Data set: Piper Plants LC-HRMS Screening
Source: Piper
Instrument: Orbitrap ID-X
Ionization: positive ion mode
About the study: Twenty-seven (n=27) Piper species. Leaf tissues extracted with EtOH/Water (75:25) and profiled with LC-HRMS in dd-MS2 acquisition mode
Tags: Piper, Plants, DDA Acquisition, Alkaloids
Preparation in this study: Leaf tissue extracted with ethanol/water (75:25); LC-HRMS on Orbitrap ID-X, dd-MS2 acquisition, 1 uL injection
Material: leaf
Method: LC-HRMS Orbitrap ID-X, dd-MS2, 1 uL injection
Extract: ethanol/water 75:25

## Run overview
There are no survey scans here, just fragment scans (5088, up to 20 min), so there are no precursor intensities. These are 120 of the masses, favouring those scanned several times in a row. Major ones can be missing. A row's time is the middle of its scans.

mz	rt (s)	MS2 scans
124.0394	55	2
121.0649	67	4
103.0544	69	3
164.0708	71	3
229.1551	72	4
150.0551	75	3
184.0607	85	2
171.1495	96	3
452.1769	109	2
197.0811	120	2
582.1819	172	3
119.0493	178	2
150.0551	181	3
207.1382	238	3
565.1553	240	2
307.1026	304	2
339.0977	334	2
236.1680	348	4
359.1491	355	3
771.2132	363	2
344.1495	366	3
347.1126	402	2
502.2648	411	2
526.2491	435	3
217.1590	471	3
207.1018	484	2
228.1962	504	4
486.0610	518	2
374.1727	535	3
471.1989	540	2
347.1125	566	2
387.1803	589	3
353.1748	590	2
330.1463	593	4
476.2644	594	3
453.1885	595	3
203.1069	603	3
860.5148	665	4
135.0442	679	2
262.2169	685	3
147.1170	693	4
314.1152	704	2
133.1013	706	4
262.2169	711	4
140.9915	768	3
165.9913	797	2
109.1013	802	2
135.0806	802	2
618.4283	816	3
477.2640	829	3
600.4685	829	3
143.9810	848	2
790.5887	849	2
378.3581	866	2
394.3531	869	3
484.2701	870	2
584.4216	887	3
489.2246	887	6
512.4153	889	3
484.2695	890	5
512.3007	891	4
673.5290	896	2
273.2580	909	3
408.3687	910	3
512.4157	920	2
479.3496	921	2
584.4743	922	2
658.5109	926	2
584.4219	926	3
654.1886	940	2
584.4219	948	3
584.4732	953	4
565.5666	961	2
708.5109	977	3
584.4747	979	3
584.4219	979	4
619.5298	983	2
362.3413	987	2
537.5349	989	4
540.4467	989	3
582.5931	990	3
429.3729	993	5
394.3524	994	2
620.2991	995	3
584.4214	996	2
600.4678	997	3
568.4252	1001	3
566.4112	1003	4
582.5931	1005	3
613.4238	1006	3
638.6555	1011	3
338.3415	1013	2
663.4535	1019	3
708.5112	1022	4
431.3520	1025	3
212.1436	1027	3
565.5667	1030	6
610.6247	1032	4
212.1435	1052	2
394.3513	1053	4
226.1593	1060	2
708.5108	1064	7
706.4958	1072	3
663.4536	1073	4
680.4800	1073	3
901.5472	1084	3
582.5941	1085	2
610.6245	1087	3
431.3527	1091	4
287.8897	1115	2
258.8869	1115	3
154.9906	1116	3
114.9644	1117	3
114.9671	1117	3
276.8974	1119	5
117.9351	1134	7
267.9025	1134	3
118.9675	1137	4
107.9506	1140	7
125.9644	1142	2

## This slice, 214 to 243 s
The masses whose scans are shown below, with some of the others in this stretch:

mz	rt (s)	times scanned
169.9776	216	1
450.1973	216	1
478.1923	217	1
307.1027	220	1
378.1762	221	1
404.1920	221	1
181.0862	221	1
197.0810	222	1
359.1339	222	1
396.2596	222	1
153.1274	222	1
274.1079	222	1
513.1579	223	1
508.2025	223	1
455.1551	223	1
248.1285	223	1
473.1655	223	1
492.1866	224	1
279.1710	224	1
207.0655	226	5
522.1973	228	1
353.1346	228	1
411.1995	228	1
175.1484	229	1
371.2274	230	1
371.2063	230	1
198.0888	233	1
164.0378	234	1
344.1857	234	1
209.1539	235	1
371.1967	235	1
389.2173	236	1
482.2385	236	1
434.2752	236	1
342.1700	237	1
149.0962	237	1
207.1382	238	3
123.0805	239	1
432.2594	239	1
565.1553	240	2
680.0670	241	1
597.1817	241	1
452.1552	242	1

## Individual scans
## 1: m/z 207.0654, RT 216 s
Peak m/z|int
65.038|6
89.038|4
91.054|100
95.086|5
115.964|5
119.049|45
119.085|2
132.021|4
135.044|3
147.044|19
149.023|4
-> Assigned ions: 147.044 C9H7O2+, 119.049 C8H7O+, 91.054 C7H7+, 65.038 C5H5+. Composition C11H11O4+; not identified further. Likely class: Cinnamic acids and derivatives.

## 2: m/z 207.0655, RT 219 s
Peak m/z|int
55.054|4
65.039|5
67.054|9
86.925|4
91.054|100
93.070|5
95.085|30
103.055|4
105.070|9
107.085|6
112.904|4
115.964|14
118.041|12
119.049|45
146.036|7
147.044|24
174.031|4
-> Peaks explained: 147.044 C9H7O2+, 119.049 C8H7O+, 91.054 C7H7+. Composition C11H11O4+; not identified further. Likely class: Cinnamic acids and derivatives.

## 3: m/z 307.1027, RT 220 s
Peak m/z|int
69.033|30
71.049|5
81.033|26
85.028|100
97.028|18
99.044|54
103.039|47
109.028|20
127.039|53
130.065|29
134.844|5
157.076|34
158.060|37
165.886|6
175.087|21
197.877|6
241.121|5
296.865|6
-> Peaks explained: 99.044 C5H7O2+, 85.028 C4H5O2+. Composition C12H19O9+; not identified further.

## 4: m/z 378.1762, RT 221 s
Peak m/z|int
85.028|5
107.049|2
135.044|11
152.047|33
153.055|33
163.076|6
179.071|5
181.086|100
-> Ion C16H28NO9+, likely [M+NH4]+ of C16H24O9; structure open.

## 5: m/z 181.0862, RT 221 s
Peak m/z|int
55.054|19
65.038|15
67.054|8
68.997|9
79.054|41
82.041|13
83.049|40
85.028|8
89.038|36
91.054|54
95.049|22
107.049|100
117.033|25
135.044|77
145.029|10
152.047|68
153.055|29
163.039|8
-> Assigned ions: 135.044 C8H7O2+, 107.049 C7H7O+, 91.054 C7H7+. Ion C10H13O3+, likely [M+H]+ of C10H12O3; structure open.

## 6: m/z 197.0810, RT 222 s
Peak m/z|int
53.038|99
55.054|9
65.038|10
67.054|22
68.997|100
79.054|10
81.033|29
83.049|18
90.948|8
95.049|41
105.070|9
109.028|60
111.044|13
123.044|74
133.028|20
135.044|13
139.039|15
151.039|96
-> Losses from the precursor: C2H6O to 151.039. Ion C10H13O4+, likely [M+H]+ of C10H12O4; structure open.

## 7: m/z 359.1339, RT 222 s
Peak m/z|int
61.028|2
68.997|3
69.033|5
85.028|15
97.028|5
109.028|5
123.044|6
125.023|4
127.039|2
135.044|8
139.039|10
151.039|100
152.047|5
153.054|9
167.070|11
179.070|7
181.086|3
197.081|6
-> Ion C16H23O9+, likely [M+H]+ of C16H22O9; structure open.
Candidates for C16H22O9 [M+H]+, with the chance of each:
sweroside, C=CC1C(OC2OC(CO)C(O)C(O)C2O)OC=C2C(=O)OCCC21 0.38
none of these 0.62

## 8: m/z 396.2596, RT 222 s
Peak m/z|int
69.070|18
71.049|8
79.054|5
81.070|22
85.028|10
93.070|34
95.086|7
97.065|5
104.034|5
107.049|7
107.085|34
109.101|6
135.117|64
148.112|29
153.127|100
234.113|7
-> Composition C18H38NO8+; not identified further.

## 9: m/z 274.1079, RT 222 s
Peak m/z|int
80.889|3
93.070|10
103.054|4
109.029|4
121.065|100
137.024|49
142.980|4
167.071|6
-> Fragment formulas: 137.024 C7H5O3+, 121.065 C8H9O+, 103.054 C8H7+, 93.070 C7H9+. Composition C15H16NO4+; not identified further.

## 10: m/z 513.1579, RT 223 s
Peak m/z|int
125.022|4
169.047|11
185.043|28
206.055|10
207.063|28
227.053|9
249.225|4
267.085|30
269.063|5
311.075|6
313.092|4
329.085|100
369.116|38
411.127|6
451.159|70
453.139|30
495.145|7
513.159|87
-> Ion C21H30NaO13+, likely [M+Na]+ of C21H30O13; structure open. Likely class: Saccharolipids.
Candidates for C21H30O13 [M+Na]+, with the chance of each:
COc1cc(CO)cc(OC)c1OC1OC(COC(=O)CC(C)(O)CC(=O)O)C(O)C(O)C1O (in silico) 0.15
COc1cc(OC2OC(COC(=O)CC(C)(O)CC(=O)O)C(O)C(O)C2O)cc(OC)c1OC (in silico) 0.06
none of these 0.79

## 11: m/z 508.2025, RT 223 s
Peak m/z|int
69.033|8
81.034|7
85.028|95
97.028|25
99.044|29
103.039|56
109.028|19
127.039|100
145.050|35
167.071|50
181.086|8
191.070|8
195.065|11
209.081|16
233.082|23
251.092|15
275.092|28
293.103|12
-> Appears at about the same time as scan 10, and together they fit one molecule, C21H30O13, as [M+Na]+ there and [M+NH4]+ here. The ion is then C21H34NO13+.
Candidates for C21H30O13 [M+NH4]+, with the chance of each:
COc1cc(OC2OC(COC(=O)CC(C)(O)CC(=O)O)C(O)C(O)C2O)cc(OC)c1OC (in silico) 0.11
none of these 0.89

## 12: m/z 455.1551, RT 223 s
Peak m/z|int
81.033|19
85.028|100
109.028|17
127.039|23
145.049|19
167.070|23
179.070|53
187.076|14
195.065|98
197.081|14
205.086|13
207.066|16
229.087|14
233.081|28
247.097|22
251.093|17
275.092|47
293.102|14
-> Peaks explained: 275.092 C15H15O5+, 233.081 C13H13O4+, 195.065 C10H11O4+, 179.070 C10H11O3+, 127.039 C6H7O3+, 85.028 C4H5O2+. Best ion formula, uncertain: C21H27O11+.

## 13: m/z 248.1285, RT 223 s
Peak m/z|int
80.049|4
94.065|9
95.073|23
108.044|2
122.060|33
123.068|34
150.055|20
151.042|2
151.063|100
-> Ion C14H18NO3+, likely [M+H]+ of C14H17NO3; structure open.
Candidates for C14H17NO3 [M+H]+, with the chance of each:
Cc1ncc2c(c1O)C(C1CCCCC1=O)OC2 0.28
C#CCOc1c(C)ncc2c1COC(C)(C)OC2 0.05
none of these 0.67

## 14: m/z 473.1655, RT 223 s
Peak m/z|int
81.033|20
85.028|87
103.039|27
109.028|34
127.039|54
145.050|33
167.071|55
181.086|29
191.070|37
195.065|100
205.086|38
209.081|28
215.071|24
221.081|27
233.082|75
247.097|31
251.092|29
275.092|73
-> Assigned product ions: 233.082 C13H13O4+, 195.065 C10H11O4+, 85.028 C4H5O2+. Ion C21H29O12+, likely [M+H]+ of C21H28O12; structure open.

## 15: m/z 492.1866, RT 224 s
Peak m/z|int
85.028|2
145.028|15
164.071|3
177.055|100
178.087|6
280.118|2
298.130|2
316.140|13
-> Ion C24H30NO10+, likely [M+H]+ of C24H29NO10; structure open.

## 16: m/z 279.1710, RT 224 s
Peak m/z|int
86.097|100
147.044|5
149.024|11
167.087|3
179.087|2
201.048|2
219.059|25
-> Ion C15H23N2O3+, likely [M+H]+ of C15H22N2O3; structure open. Likely class: Carboxylic acids and derivatives.
Candidates for C15H22N2O3 [M+H]+, with the chance of each:
H-Ile-Phe, CCC(C)C(N)C(=O)NC(Cc1ccccc1)C(=O)O 0.21
H-Leu-Phe-OH, CC(C)CC(N)C(=O)NC(Cc1ccccc1)C(=O)O 0.05
none of these 0.74

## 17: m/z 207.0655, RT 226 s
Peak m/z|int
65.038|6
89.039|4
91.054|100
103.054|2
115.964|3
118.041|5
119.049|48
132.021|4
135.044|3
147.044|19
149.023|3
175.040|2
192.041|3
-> Composition C11H11O4+; not identified further. Likely class: Cinnamic acids and derivatives.

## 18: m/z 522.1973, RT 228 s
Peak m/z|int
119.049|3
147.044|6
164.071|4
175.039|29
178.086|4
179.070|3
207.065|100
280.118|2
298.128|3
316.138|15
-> Ion C25H32NO11+, likely [M+H]+ of C25H31NO11; structure open.

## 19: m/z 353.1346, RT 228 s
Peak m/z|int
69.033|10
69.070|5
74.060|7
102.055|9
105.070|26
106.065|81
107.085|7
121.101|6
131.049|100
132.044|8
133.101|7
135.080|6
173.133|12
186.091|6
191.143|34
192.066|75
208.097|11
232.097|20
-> Low-mass fragments fit 173.133 C13H17+, 106.065 C7H8N+, 105.070 C8H9+, 102.055 C4H8NO2+, 69.033 C4H5O+. Candidate ion formulas, none certain: C16H21N2O7+, score 0.77. Top candidate: [M+H]+ of C16H20N2O7.

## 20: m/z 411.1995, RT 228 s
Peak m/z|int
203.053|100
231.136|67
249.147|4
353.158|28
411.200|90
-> Fragment formulas: 353.158 C16H26NaO7+, 231.136 C13H20NaO2+, 203.053 C6H12NaO6+. Ion C19H32NaO8+, likely [M+Na]+ of C19H32O8; structure open.
Candidates for C19H32O8 [M+Na]+, with the chance of each:
CC(=O)CC(O)C1=C(C)CC(OC2OC(CO)C(O)C(O)C2O)CC1(C)C (in silico) 0.06
CC(=O)CCC1=C(C)C(OC2OC(CO)C(O)C(O)C2O)C(O)CC1(C)C 0.03
Rehmaionoside C, CC(=O)C=CC1(O)C(C)(C)CCCC1(C)OC1OC(CO)C(O)C(O)C1O 0.03
none of these 0.88

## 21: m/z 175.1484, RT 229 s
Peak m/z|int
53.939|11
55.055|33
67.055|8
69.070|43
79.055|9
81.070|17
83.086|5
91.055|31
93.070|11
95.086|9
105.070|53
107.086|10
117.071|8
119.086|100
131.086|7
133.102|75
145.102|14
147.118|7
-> Fragment formulas: 119.086 C9H11+, 105.070 C8H9+, 69.070 C5H9+. Composition C13H19+; not identified further.
Candidates for C13H20O [M+H-H2O]+, with the chance of each:
2,5,5-trimethyl-1,3,6,7-tetrahydronaphthalen-2-ol, CC1(O)CC=C2C(=CCCC2(C)C)C1 0.12
CC1=CC2=CC(O)CC(C)(C)C2CC1 (in silico) 0.03
none of these 0.85

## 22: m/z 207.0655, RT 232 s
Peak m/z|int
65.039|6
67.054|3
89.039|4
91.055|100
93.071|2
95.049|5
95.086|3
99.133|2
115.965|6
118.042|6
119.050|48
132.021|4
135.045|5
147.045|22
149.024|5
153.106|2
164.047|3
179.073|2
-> Sinapic acid, COc1cc(C=CC(=O)O)cc(OC)c1O; C11H12O5, [M+H-H2O]+. No standard was run. Likely class: Cinnamic acids and derivatives.
Candidates for C11H12O5 [M+H-H2O]+, with the chance of each:
Sinapic acid, COc1cc(C=CC(=O)O)cc(OC)c1O 0.93
none of these 0.07

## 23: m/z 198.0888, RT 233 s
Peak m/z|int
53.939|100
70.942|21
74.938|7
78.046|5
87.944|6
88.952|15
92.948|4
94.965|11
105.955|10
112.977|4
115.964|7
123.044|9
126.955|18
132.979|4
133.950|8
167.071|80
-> Low-mass fragments fit 167.071 C9H11O3+, 123.044 C7H7O2+.

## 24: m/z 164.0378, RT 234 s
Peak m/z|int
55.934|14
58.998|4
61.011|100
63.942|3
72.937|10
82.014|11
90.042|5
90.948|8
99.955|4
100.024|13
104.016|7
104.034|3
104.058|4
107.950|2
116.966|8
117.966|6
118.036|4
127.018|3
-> Composition C5H10NO3S+; not identified further. Likely class: Carboxylic acids and derivatives.

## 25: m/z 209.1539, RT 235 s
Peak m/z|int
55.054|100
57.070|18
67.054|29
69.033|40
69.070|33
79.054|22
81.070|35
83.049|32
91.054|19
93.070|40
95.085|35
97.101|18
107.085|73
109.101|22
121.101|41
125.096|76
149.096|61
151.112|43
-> Composition C13H21O2+; not identified further.

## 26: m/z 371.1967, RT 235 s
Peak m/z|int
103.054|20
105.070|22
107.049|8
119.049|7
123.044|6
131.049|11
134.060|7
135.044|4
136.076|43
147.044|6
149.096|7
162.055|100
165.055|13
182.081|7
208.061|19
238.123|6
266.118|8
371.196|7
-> Assigned product ions: 162.055 C9H8NO2+, 136.076 C8H10NO+, 105.070 C8H9+, 103.054 C8H7+. Composition C21H27N2O4+; not identified further.

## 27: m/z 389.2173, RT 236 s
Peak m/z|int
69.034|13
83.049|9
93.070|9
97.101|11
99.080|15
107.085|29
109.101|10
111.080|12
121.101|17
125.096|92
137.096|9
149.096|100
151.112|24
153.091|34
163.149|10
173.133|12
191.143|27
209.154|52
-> Ion C19H33O8+, likely [M+H]+ of C19H32O8; structure open. Likely class: Fatty Acyls.

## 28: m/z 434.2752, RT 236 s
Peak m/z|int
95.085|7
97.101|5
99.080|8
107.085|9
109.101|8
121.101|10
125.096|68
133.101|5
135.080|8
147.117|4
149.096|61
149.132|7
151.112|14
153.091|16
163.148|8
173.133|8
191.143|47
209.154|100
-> Ion C21H40NO8+, likely [M+NH4]+ of C21H36O8; structure open.

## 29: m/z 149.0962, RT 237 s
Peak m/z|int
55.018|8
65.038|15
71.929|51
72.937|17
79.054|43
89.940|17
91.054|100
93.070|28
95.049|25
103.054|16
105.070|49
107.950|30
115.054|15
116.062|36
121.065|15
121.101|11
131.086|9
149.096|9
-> Composition C10H13O+; not identified further.

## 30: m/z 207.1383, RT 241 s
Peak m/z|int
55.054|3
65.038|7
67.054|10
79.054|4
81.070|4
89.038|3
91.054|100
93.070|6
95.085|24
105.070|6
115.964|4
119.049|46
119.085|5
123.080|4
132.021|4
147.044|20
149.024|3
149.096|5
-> Composition C13H19O2+; not identified further.

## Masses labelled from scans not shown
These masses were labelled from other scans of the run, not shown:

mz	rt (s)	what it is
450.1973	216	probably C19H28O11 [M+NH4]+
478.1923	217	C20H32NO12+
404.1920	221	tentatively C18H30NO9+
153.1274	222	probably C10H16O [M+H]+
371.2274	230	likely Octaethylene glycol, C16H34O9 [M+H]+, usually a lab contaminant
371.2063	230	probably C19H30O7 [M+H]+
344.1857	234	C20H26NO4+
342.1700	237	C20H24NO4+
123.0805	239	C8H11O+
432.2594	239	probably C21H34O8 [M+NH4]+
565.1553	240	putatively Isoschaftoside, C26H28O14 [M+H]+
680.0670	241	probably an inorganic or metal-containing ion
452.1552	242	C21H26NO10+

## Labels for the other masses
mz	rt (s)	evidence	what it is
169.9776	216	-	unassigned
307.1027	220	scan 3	C12H19O9+
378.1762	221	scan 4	probably C16H24O9 [M+NH4]+
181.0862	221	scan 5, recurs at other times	probably C10H12O3 [M+H]+ (perhaps background, or a peak's tail)
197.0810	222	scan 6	probably C10H12O4 [M+H]+
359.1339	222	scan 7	probably C16H22O9 [M+H]+
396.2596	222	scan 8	C18H38NO8+
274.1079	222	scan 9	C15H16NO4+
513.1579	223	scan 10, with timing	probably [M+Na]+ of the molecule that gives 508.2025 (C21H30O13)
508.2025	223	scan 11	probably C21H30O13 [M+NH4]+
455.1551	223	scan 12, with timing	probably [M+H-H2O]+ of the molecule that gives 473.1655 (C21H28O12)
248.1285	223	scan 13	probably C14H17NO3 [M+H]+
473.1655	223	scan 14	probably C21H28O12 [M+H]+
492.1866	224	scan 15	probably C24H29NO10 [M+H]+
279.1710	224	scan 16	probably C15H22N2O3 [M+H]+
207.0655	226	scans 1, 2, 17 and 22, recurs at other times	Sinapic acid, C11H12O5 [M+H-H2O]+ (perhaps background, or a peak's tail)
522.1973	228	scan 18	probably C25H31NO11 [M+H]+
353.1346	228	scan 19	unassigned
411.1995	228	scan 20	probably C19H32O8 [M+Na]+
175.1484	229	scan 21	C13H19+
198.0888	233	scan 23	unassigned
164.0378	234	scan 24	C5H10NO3S+
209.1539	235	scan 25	C13H21O2+
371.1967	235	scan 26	C21H27N2O4+
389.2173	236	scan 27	probably C19H32O8 [M+H]+
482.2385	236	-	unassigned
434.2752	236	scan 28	probably C21H36O8 [M+NH4]+
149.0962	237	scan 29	C10H13O+
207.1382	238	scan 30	C13H19O2+
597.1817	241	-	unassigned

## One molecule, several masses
- At 223 s, 2 masses probably come from one molecule, C21H30O13: 508.2025 [M+NH4]+ and 513.1579 [M+Na]+.
- At 223 s, 2 masses probably come from one molecule, C21H28O12: 473.1655 [M+H]+ and 455.1551 [M+H-H2O]+.